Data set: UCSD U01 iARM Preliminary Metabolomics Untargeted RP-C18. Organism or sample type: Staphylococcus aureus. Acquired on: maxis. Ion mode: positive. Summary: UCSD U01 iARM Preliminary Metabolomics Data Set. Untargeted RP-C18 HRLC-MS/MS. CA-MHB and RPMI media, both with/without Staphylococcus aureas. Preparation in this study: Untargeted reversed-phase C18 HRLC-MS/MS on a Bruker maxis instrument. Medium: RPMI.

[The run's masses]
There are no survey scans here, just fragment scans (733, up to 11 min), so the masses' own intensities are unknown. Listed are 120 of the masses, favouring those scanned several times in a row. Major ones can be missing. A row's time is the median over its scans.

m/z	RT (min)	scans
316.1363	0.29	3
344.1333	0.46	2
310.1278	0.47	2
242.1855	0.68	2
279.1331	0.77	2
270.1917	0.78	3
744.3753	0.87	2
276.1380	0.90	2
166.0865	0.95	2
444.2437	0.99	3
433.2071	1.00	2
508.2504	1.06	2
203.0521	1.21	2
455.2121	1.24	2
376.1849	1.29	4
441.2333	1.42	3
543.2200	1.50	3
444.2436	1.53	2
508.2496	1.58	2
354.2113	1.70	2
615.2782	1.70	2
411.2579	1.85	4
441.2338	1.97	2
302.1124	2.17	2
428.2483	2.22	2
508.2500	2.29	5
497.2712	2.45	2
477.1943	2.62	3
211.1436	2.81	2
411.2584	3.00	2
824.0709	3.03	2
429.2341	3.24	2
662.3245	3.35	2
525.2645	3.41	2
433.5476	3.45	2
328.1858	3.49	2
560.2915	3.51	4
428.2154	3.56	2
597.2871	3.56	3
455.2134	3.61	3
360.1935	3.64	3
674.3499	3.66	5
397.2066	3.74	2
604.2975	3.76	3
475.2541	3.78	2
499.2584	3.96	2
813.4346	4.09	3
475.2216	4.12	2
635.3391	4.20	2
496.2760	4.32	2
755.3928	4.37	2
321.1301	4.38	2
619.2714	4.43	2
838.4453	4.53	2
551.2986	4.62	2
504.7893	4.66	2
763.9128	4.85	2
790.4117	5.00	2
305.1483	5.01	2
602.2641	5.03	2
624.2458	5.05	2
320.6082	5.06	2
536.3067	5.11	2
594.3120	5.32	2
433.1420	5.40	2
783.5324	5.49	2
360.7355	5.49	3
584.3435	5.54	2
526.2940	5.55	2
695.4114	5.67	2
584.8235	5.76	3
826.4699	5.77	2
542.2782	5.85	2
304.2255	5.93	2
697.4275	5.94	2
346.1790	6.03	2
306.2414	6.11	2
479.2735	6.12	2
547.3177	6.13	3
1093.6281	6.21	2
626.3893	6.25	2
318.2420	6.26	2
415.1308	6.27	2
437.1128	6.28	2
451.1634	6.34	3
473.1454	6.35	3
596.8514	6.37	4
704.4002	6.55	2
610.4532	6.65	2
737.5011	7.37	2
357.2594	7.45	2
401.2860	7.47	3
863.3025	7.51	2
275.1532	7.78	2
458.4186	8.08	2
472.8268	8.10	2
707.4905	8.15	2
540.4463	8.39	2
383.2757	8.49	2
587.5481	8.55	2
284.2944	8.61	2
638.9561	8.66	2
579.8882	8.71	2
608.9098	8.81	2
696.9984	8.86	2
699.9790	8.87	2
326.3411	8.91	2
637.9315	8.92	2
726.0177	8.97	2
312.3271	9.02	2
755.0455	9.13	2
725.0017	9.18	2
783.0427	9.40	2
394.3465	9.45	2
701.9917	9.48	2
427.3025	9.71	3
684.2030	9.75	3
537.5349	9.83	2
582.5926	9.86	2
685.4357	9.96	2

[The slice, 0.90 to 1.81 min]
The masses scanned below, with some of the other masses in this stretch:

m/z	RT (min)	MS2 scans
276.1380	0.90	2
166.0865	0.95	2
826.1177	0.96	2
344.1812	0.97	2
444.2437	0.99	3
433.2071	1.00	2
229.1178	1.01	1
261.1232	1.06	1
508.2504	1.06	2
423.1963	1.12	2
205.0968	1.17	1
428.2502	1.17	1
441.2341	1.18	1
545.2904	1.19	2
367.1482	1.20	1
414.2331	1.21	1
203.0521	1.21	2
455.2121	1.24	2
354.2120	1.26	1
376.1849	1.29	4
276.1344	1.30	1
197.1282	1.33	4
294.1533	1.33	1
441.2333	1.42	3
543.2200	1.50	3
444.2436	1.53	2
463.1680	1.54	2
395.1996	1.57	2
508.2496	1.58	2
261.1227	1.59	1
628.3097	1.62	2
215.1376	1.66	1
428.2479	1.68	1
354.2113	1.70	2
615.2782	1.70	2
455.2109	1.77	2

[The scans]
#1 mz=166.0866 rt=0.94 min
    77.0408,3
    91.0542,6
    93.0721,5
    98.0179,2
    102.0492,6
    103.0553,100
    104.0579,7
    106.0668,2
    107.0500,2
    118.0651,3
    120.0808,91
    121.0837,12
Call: Neutral formula C9H11NO2 ([M+H]+); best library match Phenylalanine, SMILES NC(Cc1ccccc1)C(=O)O.
Assigned peaks:
91.0542 = C7H7+ benzyl/tropylium
103.0553 = C8H7+ (CH5NO2 lost)
120.0808 = C8H10N+ phenylalanine immonium

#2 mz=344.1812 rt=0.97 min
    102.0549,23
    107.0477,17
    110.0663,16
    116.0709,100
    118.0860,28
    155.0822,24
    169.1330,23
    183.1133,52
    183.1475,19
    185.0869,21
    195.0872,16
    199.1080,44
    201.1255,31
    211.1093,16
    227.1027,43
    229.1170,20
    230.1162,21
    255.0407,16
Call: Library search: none. Ranked ion formulas (unconfirmed): C15H26N3O6+ 0.13. By mass alone: 118.0860 C5H12NO2+, 116.0709 C5H10NO2+, 102.0549 C4H8NO2+.

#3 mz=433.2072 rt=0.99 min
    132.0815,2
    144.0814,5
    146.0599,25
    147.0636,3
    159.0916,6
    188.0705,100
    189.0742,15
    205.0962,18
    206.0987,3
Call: Likely formula C21H28N4O6 ([M+H]+, ion C21H29N4O6+).
Assigned peaks:
144.0814 = C10H10N+
146.0599 = C9H8NO+
159.0916 = C10H11N2+
188.0705 = C11H10NO2+

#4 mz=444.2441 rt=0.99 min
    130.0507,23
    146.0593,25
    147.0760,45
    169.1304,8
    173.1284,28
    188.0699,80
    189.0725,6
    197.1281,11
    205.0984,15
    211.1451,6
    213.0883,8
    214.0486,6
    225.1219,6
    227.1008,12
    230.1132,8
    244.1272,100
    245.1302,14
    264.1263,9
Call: Ion formula probably C19H34N5O7+.
Assigned peaks:
130.0507 = C5H8NO3+
147.0760 = C5H11N2O3+
173.1284 = C8H17N2O2+
197.1281 = C10H17N2O2+
205.0984 = C11H13N2O2+
211.1451 = C11H19N2O2+
213.0883 = C9H13N2O4+
230.1132 = C9H16N3O4+
244.1272 = C5H18N5O6+

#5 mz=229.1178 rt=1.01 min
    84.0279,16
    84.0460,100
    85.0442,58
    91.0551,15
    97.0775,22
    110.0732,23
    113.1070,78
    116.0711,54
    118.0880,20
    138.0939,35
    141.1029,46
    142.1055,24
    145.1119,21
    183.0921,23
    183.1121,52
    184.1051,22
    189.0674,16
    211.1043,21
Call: Ion formula probably C10H17N2O4+.
Chance of each structure for C10H16N2O4 [M+H]+:
Pyroglutamylvaline, CC(C)C(NC(=O)C1CCC(=O)N1)C(=O)O (0.10)
not listed (0.90)
Assigned peaks:
84.0460 = C4H6NO+ (C6H11NO3 lost)
91.0551 = C7H7+ (C3H10N2O4 lost)
97.0775 = C5H9N2+ (C5H8O4 lost)
113.1070 = C6H13N2+ (C4H4O4 lost)
116.0711 = C5H10NO2+ (C5H7NO2 lost)
118.0880 = C5H12NO2+ (C5H5NO2 lost)
141.1029 = C7H13N2O+ (C3H4O3 lost)
183.1121 = C9H15N2O2+ (CH2O2 lost)

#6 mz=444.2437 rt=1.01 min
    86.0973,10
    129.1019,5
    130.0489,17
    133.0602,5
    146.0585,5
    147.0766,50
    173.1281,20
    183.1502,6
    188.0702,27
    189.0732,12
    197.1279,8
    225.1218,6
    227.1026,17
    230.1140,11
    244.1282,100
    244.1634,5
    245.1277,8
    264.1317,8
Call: Ion formula probably C19H34N5O7+.
Assigned peaks:
86.0973 = C5H12N+
129.1019 = C6H13N2O+
133.0602 = C4H9N2O3+
147.0766 = C5H11N2O3+
173.1281 = C8H17N2O2+
183.1502 = C10H19N2O+
188.0702 = C11H10NO2+
227.1026 = C10H15N2O4+
230.1140 = C9H16N3O4+
245.1277 = C9H17N4O4+ (C10H17NO3 lost)
264.1317 = C8H18N5O5+ (C11H16O2 lost)

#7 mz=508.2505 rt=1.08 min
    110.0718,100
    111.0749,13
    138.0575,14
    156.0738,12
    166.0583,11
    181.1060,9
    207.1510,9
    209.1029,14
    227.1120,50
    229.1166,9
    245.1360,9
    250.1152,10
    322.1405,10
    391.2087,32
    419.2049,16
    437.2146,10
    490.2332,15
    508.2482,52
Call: Likely formula C22H33N7O7 ([M+H]+, ion C22H34N7O7+). This scan alone may not settle the call.
Chance of each structure for C22H33N7O7 [M+H]+:
CC(C)CC(NC(=O)CNC(=O)C1CCC(=O)N1)C(=O)NC(Cc1cnc[nH]1)C(=O)NC(C)C(=O)O (in silico) (0.06)
CCC(C)C(NC(=O)CNC(=O)C1CCC(=O)N1)C(=O)NC(Cc1cnc[nH]1)C(=O)NC(C)C(=O)O (in silico) (0.04)
not listed (0.90)
Assigned peaks:
110.0718 = C5H8N3+
207.1510 = C12H19N2O+
250.1152 = C7H16N5O5+
391.2087 = C18H27N6O4+ (C4H7NO3 lost)
419.2049 = C19H27N6O5+ (C3H7NO2 lost)
437.2146 = C19H29N6O6+ (C3H5NO lost)
508.2482 = C22H34N7O7+ precursor

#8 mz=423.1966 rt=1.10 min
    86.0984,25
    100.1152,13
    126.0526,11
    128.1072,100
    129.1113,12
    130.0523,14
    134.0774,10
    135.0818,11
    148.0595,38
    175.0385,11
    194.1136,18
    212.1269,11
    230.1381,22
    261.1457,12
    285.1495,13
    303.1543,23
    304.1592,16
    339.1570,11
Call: [M+H]+ of C17H30N2O10; a weak lead is N-Fructosyl isoleucylglutamate, CCC(C)C(NCC1(O)OCC(O)C(O)C1O)C(=O)NC(CCC(=O)O)C(=O)O or something close to it.
Chance of each structure for C17H30N2O10 [M+H]+:
N-Fructosyl isoleucylglutamate, CCC(C)C(NCC1(O)OCC(O)C(O)C1O)C(=O)NC(CCC(=O)O)C(=O)O (0.22)
CCC(C)C(NCC1(O)OCC(O)C(O)C1O)C(=O)NC(CC(=O)O)C(=O)OC (in silico) (0.03)
CCC(C)C(NCC1(O)OCC(O)C(O)C1O)C(=O)NC(CC(=O)OC)C(=O)O (in silico) (0.03)
not listed (0.72)
Assigned peaks:
86.0984 = C5H12N+
128.1072 = C7H14NO+
135.0818 = C9H11O+
148.0595 = C5H10NO4+
175.0385 = C10H7O3+
212.1269 = C11H18NO3+
230.1381 = C11H20NO4+ (C6H11NO6 lost)
261.1457 = C11H21N2O5+ (C6H10O5 lost)
303.1543 = C13H23N2O6+ (C4H8O4 lost)
339.1570 = C16H23N2O6+

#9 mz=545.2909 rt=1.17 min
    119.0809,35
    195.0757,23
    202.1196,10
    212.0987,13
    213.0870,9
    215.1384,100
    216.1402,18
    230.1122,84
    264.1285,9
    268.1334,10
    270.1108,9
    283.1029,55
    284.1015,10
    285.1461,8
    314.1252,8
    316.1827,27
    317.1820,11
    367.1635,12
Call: Likely formula C23H40N6O9 ([M+H]+, ion C23H41N6O9+).
Chance of each structure for C23H40N6O9 [M+H]+:
CC(C)C(NC(=O)C1CCCN1C(=O)C(NC(=O)C(CCC(N)=O)NC(=O)C(N)C(C)O)C(C)O)C(=O)O (in silico) (0.18)
not listed (0.82)
Assigned peaks:
119.0809 = C4H11N2O2+
202.1196 = C8H16N3O3+
264.1285 = C8H18N5O5+
268.1334 = C17H18NO2+
314.1252 = C14H20NO7+
316.1827 = C9H26N5O7+

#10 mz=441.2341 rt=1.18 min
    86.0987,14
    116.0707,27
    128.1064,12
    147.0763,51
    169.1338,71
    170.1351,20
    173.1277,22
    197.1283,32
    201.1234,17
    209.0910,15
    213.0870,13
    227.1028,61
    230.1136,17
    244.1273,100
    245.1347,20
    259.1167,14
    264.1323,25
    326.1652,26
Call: Likely formula C20H32N4O7 ([M+H]+, ion C20H33N4O7+).
Chance of each structure for C20H32N4O7 [M+H]+:
CC(C)C(NC(=O)C1CCCN1)C(=O)NC(CCC(=O)O)C(=O)N1CCCC1C(=O)O (in silico) (0.14)
not listed (0.86)
Assigned peaks:
116.0707 = C5H10NO2+
128.1064 = C7H14NO+
147.0763 = C5H11N2O3+
169.1338 = C9H17N2O+
173.1277 = C8H17N2O2+
197.1283 = C10H17N2O2+
201.1234 = C9H17N2O3+
213.0870 = C9H13N2O4+
227.1028 = C10H15N2O4+
230.1136 = C9H16N3O4+
244.1273 = C10H18N3O4+ (C10H15NO3 lost)
259.1167 = C12H19O6+ (C8H14N4O lost)

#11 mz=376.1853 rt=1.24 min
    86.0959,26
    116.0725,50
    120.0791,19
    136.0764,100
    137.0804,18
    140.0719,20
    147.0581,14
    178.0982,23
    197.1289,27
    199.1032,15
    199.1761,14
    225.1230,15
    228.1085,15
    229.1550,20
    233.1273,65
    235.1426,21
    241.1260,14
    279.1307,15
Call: Likely formula C19H25N3O5 ([M+H]+, ion C19H26N3O5+). This scan alone may not settle the call.
Chance of each structure for C19H25N3O5 [M+H]+:
Pro-Tyr-Pro, O=C(NC(Cc1ccc(O)cc1)C(=O)N1CCCC1C(=O)O)C1CCCN1 (0.35)
Tyr-Pro-Pro, NC(Cc1ccc(O)cc1)C(=O)N1CCCC1C(=O)N1CCCC1C(=O)O (0.03)
not listed (0.62)
Assigned peaks:
86.0959 = C5H12N+
116.0725 = C5H10NO2+
136.0764 = C8H10NO+
140.0719 = C7H10NO2+
178.0982 = C9H12N3O+ (C10H14O4 lost)
197.1289 = C10H17N2O2+ (C9H9NO3 lost)
225.1230 = C11H17N2O3+ (C8H9NO2 lost)
229.1550 = C11H21N2O3+ (C8H5NO2 lost)
233.1273 = C13H17N2O2+ (C6H9NO3 lost)

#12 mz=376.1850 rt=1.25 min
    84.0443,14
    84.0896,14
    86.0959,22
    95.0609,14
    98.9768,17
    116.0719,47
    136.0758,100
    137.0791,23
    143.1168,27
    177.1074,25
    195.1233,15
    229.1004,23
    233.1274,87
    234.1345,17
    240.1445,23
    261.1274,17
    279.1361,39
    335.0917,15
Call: [M+H]+ of C19H25N3O5; a weak lead is Pro-Tyr-Pro, O=C(NC(Cc1ccc(O)cc1)C(=O)N1CCCC1C(=O)O)C1CCCN1 or something close to it. This scan alone may not settle the call.
Chance of each structure for C19H25N3O5 [M+H]+:
Pro-Tyr-Pro, O=C(NC(Cc1ccc(O)cc1)C(=O)N1CCCC1C(=O)O)C1CCCN1 (0.39)
Tyr-Pro-Pro, NC(Cc1ccc(O)cc1)C(=O)N1CCCC1C(=O)N1CCCC1C(=O)O (0.03)
not listed (0.58)
Assigned peaks:
84.0443 = C4H6NO+
86.0959 = C5H12N+
95.0609 = C5H7N2+
116.0719 = C5H10NO2+
136.0758 = C8H10NO+
143.1168 = C7H15N2O+
195.1233 = C8H19O5+ (C11H7N3 lost)
233.1274 = C13H17N2O2+ (C6H9NO3 lost)
234.1345 = C10H20NO5+ (C9H6N2 lost)
279.1361 = C14H19N2O4+ (C5H7NO lost)

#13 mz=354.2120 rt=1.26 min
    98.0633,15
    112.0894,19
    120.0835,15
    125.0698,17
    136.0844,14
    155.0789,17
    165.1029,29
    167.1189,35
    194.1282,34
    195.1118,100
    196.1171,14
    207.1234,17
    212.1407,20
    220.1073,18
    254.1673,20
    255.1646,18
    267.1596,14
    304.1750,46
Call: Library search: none. Formula: undetermined.

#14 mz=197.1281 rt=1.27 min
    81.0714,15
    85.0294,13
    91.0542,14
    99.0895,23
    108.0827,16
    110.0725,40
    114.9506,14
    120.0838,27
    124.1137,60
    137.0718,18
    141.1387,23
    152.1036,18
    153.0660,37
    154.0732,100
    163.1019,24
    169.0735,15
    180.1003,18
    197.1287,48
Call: Ion formula probably C10H17N2O2+.

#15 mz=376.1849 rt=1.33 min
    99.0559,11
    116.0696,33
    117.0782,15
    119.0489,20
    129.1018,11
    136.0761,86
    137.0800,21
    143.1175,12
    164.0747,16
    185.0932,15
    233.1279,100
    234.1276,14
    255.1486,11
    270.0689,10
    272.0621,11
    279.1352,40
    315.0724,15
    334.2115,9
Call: Ion formula probably C19H26N3O5+.
Chance of each structure for C19H25N3O5 [M+H]+:
Pro-Tyr-Pro, O=C(NC(Cc1ccc(O)cc1)C(=O)N1CCCC1C(=O)O)C1CCCN1 (0.27)
Tyr-Pro-Pro, NC(Cc1ccc(O)cc1)C(=O)N1CCCC1C(=O)N1CCCC1C(=O)O (0.05)
O=C(NC(Cc1ccc(O)cc1)C(=O)OC(=O)N1CCCC1)C1CCCN1 (0.04)
not listed (0.64)
Assigned peaks:
99.0559 = C4H7N2O+
116.0696 = C5H10NO2+
119.0489 = C8H7O+
129.1018 = C6H13N2O+
136.0761 = C8H10NO+
143.1175 = C7H15N2O+
185.0932 = C8H13N2O3+ (C11H13NO2 lost)
233.1279 = C13H17N2O2+ (C6H9NO3 lost)
234.1276 = C17H16N+
255.1486 = C16H19N2O+ (C3H7NO4 lost)
279.1352 = C14H19N2O4+ (C5H7NO lost)

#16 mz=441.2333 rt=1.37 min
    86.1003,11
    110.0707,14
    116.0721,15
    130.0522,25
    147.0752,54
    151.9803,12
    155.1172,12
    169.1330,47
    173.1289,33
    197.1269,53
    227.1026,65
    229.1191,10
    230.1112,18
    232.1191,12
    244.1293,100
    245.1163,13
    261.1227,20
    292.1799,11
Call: Likely formula C20H32N4O7 ([M+H]+, ion C20H33N4O7+). This scan alone may not settle the call.
Chance of each structure for C20H32N4O7 [M+H]+:
CC(C)C(NC(=O)C1CCCN1)C(=O)NC(CCC(=O)O)C(=O)N1CCCC1C(=O)O (in silico) (0.11)
not listed (0.89)
Assigned peaks:
110.0707 = C5H8N3+
116.0721 = C5H10NO2+
147.0752 = C5H11N2O3+
155.1172 = C8H15N2O+
169.1330 = C9H17N2O+
173.1289 = C8H17N2O2+
227.1026 = C10H15N2O4+
229.1191 = C10H17N2O4+
232.1191 = C10H18NO5+
244.1293 = C10H18N3O4+ (C10H15NO3 lost)

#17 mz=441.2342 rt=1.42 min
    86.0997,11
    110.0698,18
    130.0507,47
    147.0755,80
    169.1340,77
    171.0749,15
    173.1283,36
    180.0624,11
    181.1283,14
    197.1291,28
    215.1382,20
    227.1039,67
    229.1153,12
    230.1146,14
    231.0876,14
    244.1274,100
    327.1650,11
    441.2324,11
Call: Likely formula C20H32N4O7 ([M+H]+, ion C20H33N4O7+). This scan alone may not settle the call.
Assigned peaks:
110.0698 = C5H8N3+
130.0507 = C5H8NO3+
147.0755 = C5H11N2O3+
169.1340 = C9H17N2O+
173.1283 = C8H17N2O2+
180.0624 = C4H10N3O5+
181.1283 = C5H17N4O3+
197.1291 = C10H17N2O2+
215.1382 = C10H19N2O3+
227.1039 = C10H15N2O4+
229.1153 = C5H17N4O6+
230.1146 = C9H16N3O4+
244.1274 = C10H18N3O4+ (C10H15NO3 lost)
327.1650 = C14H23N4O5+ (C6H10O2 lost)
441.2324 = C20H33N4O7+ precursor

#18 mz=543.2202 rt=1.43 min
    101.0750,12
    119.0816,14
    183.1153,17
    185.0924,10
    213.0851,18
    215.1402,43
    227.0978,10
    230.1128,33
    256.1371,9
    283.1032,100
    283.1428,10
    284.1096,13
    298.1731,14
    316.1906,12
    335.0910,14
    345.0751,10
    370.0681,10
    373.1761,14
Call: The ion is C28H32N4NaO6+. This scan alone may not settle the call.
Assigned peaks:
119.0816 = C4H11N2O2+
227.0978 = C5H15N4O6+
256.1371 = C16H18NO2+
370.0681 = C20H13NNaO5+ (C8H19N3O lost)

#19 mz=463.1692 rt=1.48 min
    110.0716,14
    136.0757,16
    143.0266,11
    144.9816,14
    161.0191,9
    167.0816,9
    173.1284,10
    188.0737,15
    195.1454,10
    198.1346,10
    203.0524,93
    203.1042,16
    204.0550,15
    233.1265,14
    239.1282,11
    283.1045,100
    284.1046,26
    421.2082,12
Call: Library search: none. Formula: undetermined. Losses from the precursor: C6H12O6 to 283.1045.

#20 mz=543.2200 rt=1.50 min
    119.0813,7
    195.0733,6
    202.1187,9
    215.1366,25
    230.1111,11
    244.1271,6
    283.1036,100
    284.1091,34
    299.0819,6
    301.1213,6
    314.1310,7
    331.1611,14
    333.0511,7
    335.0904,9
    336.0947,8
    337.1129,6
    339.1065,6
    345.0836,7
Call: The ion is C28H32N4NaO6+. This scan alone may not settle the call.
Assigned peaks:
119.0813 = C4H11N2O2+
215.1366 = C8H20N2NaO3+
230.1111 = C7H17N3NaO4+
244.1271 = C8H19N3NaO4+
336.0947 = C16H15N3NaO4+

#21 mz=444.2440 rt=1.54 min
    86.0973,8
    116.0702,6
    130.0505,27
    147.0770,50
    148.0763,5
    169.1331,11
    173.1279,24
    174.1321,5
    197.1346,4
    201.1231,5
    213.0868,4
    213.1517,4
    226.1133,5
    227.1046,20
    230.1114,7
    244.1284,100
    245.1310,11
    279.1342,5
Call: Likely formula C19H33N5O7 ([M+H]+, ion C19H34N5O7+).
Chance of each structure for C19H33N5O7 [M+H]+:
CCC(C)C(NC(=O)C(N)CO)C(=O)N1CCCC1C(=O)NC(CCC(N)=O)C(=O)O (in silico) (0.13)
CC(C)CC(NC(=O)C(N)CO)C(=O)N1CCCC1C(=O)NC(CCC(N)=O)C(=O)O (in silico) (0.06)
not listed (0.81)
Assigned peaks:
86.0973 = C5H12N+
116.0702 = C5H10NO2+
130.0505 = C5H8NO3+
147.0770 = C5H11N2O3+
148.0763 = C9H10NO+
169.1331 = C9H17N2O+
197.1346 = C15H17+
201.1231 = C9H17N2O3+
213.0868 = C9H13N2O4+
226.1133 = C5H16N5O5+
227.1046 = C10H15N2O4+
279.1342 = C14H19N2O4+ (C5H15N3O3 lost)

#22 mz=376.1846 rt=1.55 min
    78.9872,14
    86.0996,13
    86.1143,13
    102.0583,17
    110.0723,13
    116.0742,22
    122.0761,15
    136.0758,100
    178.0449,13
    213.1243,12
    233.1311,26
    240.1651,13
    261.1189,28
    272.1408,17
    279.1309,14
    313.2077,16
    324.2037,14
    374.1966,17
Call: Likely formula C19H25N3O5 ([M+H]+, ion C19H26N3O5+). This scan alone may not settle the call.
Chance of each structure for C19H25N3O5 [M+H]+:
Pro-Tyr-Pro, O=C(NC(Cc1ccc(O)cc1)C(=O)N1CCCC1C(=O)O)C1CCCN1 (0.31)
not listed (0.69)
Assigned peaks:
110.0723 = C5H8N3+
136.0758 = C8H10NO+
178.0449 = C4H8N3O5+ (C15H18 lost)
213.1243 = C10H17N2O3+ (C9H9NO2 lost)
272.1408 = C15H18N3O2+ (C4H8O3 lost)

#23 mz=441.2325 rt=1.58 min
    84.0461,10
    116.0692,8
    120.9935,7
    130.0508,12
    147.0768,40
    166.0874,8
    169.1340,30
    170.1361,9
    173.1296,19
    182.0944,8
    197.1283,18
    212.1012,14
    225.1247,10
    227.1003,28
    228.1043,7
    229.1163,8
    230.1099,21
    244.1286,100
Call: Likely formula C20H32N4O7 ([M+H]+, ion C20H33N4O7+).
Chance of each structure for C20H32N4O7 [M+H]+:
CC(C)C(NC(=O)C1CCCN1)C(=O)NC(CCC(=O)O)C(=O)N1CCCC1C(=O)O (in silico) (0.11)
not listed (0.89)
Assigned peaks:
84.0461 = C4H6NO+
130.0508 = C5H8NO3+
147.0768 = C5H11N2O3+
166.0874 = C9H12NO2+
169.1340 = C9H17N2O+
173.1296 = C8H17N2O2+
197.1283 = C10H17N2O2+
225.1247 = C11H17N2O3+
227.1003 = C5H15N4O6+
229.1163 = C5H17N4O6+
244.1286 = C10H18N3O4+ (C10H15NO3 lost)

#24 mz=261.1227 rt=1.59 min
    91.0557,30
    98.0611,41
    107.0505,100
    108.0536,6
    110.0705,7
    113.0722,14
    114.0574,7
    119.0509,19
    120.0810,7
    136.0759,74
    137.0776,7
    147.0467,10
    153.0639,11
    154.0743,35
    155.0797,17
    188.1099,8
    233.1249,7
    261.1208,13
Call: Level 3: C14H16N2O3 | [M+H]+ | cyclo(tyrosyl-prolyl) or isomer | O=C1NC(Cc2ccc(O)cc2)C(=O)N2CCCC12.
Assigned peaks:
91.0557 = C7H7+ (C7H10N2O3 lost)
98.0611 = C5H8NO+ (C9H9NO2 lost)
107.0505 = C7H7O+ (C7H10N2O2 lost)
113.0722 = C5H9N2O+ (C9H8O2 lost)
119.0509 = C8H7O+ (C6H10N2O2 lost)
136.0759 = C8H10NO+ (C6H7NO2 lost)

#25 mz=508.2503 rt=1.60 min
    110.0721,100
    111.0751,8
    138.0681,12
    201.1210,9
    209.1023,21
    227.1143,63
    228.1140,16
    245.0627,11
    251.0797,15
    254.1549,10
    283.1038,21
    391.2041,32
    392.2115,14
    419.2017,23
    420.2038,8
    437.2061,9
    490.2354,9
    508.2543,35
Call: Likely formula C22H33N7O7 ([M+H]+, ion C22H34N7O7+). Class: Polypeptides. This scan alone may not settle the call.
Chance of each structure for C22H33N7O7 [M+H]+:
CC(C)CC(NC(=O)CNC(=O)C1CCC(=O)N1)C(=O)NC(Cc1cnc[nH]1)C(=O)NC(C)C(=O)O (in silico) (0.10)
CCC(C)C(NC(=O)CNC(=O)C1CCC(=O)N1)C(=O)NC(Cc1cnc[nH]1)C(=O)NC(C)C(=O)O (in silico) (0.06)
not listed (0.84)
Assigned peaks:
110.0721 = C5H8N3+
228.1140 = C13H14N3O+
254.1549 = C17H20NO+
419.2017 = C19H27N6O5+ (C3H7NO2 lost)
437.2061 = C20H29N4O7+ (C2H5N3 lost)
508.2543 = C22H34N7O7+ precursor

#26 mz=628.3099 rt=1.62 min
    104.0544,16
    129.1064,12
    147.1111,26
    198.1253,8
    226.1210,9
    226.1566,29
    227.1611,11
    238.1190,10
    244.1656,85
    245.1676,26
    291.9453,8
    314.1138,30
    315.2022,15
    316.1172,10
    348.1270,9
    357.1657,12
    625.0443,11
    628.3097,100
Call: Likely formula C27H45N7O8S ([M+H]+, ion C27H46N7O8S+). This scan alone may not settle the call.
Chance of each structure for C27H45N7O8S [M+H]+:
CSCCC(NC(=O)C(C)NC(=O)C1CCC(=O)N1)C(=O)NC(C)C(=O)N1CCCC1C(=O)NC(CCCCN)C(=O)O (in silico) (0.16)
not listed (0.84)
Assigned peaks:
104.0544 = C4H10NS+
198.1253 = C9H16N3O2+
226.1566 = C11H20N3O2+
238.1190 = C11H16N3O3+
244.1656 = C11H22N3O3+
628.3097 = C27H46N7O8S+ precursor

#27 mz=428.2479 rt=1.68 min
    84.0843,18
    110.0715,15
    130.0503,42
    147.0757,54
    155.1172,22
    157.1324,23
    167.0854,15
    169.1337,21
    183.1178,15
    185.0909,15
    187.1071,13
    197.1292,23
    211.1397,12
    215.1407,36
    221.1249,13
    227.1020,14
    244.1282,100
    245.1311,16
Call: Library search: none. Formula: undetermined. By mass alone: 147.0757 C5H11N2O3+.

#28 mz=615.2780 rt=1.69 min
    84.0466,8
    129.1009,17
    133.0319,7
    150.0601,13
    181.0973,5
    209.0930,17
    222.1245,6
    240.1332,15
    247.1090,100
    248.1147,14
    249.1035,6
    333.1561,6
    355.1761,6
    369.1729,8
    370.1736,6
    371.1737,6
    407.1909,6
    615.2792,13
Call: Likely formula C26H42N6O9S ([M+H]+, ion C26H43N6O9S+). This scan alone may not settle the call.
Chance of each structure for C26H42N6O9S [M+H]+:
CSCCC(NC(=O)C1CCCN1C(=O)C(CCC(=O)O)NC(=O)C(CCCCN)NC(=O)C1CCC(=O)N1)C(=O)O (in silico) (0.21)
not listed (0.79)
Assigned peaks:
133.0319 = C5H9O2S+
150.0601 = C5H12NO2S+
181.0973 = C9H13N2O2+
209.0930 = C10H13N2O3+
222.1245 = C11H16N3O2+
247.1090 = C13H15N2O3+
615.2792 = C26H43N6O9S+ precursor

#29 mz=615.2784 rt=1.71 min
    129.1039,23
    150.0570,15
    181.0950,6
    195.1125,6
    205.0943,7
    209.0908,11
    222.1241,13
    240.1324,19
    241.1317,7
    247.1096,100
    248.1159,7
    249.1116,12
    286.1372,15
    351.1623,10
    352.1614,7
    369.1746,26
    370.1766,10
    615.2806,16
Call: Likely formula C26H42N6O9S ([M+H]+, ion C26H43N6O9S+).
Chance of each structure for C26H42N6O9S [M+H]+:
CSCCC(NC(=O)C1CCCN1C(=O)C(CCC(=O)O)NC(=O)C(CCCCN)NC(=O)C1CCC(=O)N1)C(=O)O (in silico) (0.23)
not listed (0.77)
Assigned peaks:
129.1039 = C6H13N2O+
181.0950 = C4H13N4O4+
195.1125 = C10H15N2O2+
205.0943 = C6H13N4O4+
222.1241 = C11H16N3O2+
615.2806 = C26H43N6O9S+ precursor

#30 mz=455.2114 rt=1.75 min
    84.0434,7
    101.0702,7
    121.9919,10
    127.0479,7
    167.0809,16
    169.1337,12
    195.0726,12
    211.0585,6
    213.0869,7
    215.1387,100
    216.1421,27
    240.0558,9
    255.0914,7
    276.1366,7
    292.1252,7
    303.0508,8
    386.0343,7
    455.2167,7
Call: Likely formula C20H30N4O8 ([M+H]+, ion C20H31N4O8+). This scan alone may not settle the call.
Chance of each structure for C20H30N4O8 [M+H]+:
CC(C)C(NC(=O)C1CCCN1C(=O)C(CCC(=O)O)NC(=O)C1CCC(=O)N1)C(=O)O (in silico) (0.13)
not listed (0.87)
Assigned peaks:
101.0702 = C4H9N2O+
167.0809 = C8H11N2O2+
169.1337 = C9H17N2O+
195.0726 = C4H11N4O5+
213.0869 = C9H13N2O4+
215.1387 = C10H19N2O3+
455.2167 = C20H31N4O8+ precursor

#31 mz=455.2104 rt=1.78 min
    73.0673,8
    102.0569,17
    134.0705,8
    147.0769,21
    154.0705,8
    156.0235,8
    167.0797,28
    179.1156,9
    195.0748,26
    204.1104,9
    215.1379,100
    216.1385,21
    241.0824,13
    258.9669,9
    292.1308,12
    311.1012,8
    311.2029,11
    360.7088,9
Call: Likely formula C20H30N4O8 ([M+H]+, ion C20H31N4O8+). This scan alone may not settle the call.
Chance of each structure for C20H30N4O8 [M+H]+:
CC(C)C(NC(=O)C1CCCN1C(=O)C(CCC(=O)O)NC(=O)C1CCC(=O)N1)C(=O)O (in silico) (0.13)
not listed (0.87)
Assigned peaks:
102.0569 = C4H8NO2+
134.0705 = C7H8N3+
147.0769 = C5H11N2O3+
154.0705 = C4H12NO5+
179.1156 = C5H15N4O3+
215.1379 = C10H19N2O3+
241.0824 = C10H13N2O5+
292.1308 = C14H18N3O4+ (C6H13NO4 lost)

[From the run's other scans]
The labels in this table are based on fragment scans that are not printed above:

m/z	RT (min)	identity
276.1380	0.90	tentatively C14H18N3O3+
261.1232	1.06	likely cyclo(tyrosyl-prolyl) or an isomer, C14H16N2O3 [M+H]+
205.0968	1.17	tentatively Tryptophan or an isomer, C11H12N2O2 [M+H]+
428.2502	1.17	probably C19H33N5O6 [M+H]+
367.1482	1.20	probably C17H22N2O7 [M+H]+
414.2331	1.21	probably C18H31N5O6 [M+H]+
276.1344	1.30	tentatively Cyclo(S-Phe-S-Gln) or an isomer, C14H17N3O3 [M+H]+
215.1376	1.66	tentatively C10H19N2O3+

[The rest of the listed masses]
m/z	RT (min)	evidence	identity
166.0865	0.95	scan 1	putatively Phenylalanine, C9H11NO2 [M+H]+
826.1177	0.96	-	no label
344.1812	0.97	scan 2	no label
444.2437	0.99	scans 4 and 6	tentatively C19H34N5O7+
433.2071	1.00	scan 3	probably C21H28N4O6 [M+H]+
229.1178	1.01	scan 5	tentatively C10H17N2O4+
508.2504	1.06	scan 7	probably C22H33N7O7 [M+H]+
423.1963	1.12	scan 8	tentatively N-Fructosyl isoleucylglutamate or an isomer, C17H30N2O10 [M+H]+
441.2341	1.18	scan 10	probably C20H32N4O7 [M+H]+
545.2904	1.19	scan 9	probably C23H40N6O9 [M+H]+
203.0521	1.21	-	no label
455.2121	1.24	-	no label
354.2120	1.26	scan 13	no label
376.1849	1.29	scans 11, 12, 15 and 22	tentatively Pro-Tyr-Pro or an isomer, C19H25N3O5 [M+H]+
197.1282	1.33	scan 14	tentatively C10H17N2O2+
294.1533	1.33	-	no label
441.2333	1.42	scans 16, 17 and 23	probably C20H32N4O7 [M+H]+
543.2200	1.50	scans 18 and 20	probably C28H32N4NaO6+
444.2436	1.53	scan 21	probably C19H33N5O7 [M+H]+
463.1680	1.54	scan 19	no label
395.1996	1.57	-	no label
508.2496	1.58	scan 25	probably C22H33N7O7 [M+H]+
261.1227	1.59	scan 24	tentatively cyclo(tyrosyl-prolyl) or an isomer, C14H16N2O3 [M+H]+
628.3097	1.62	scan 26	probably C27H45N7O8S [M+H]+
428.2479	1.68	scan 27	no label
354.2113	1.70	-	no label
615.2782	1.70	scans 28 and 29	probably C26H42N6O9S [M+H]+
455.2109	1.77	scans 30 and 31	probably C20H30N4O8 [M+H]+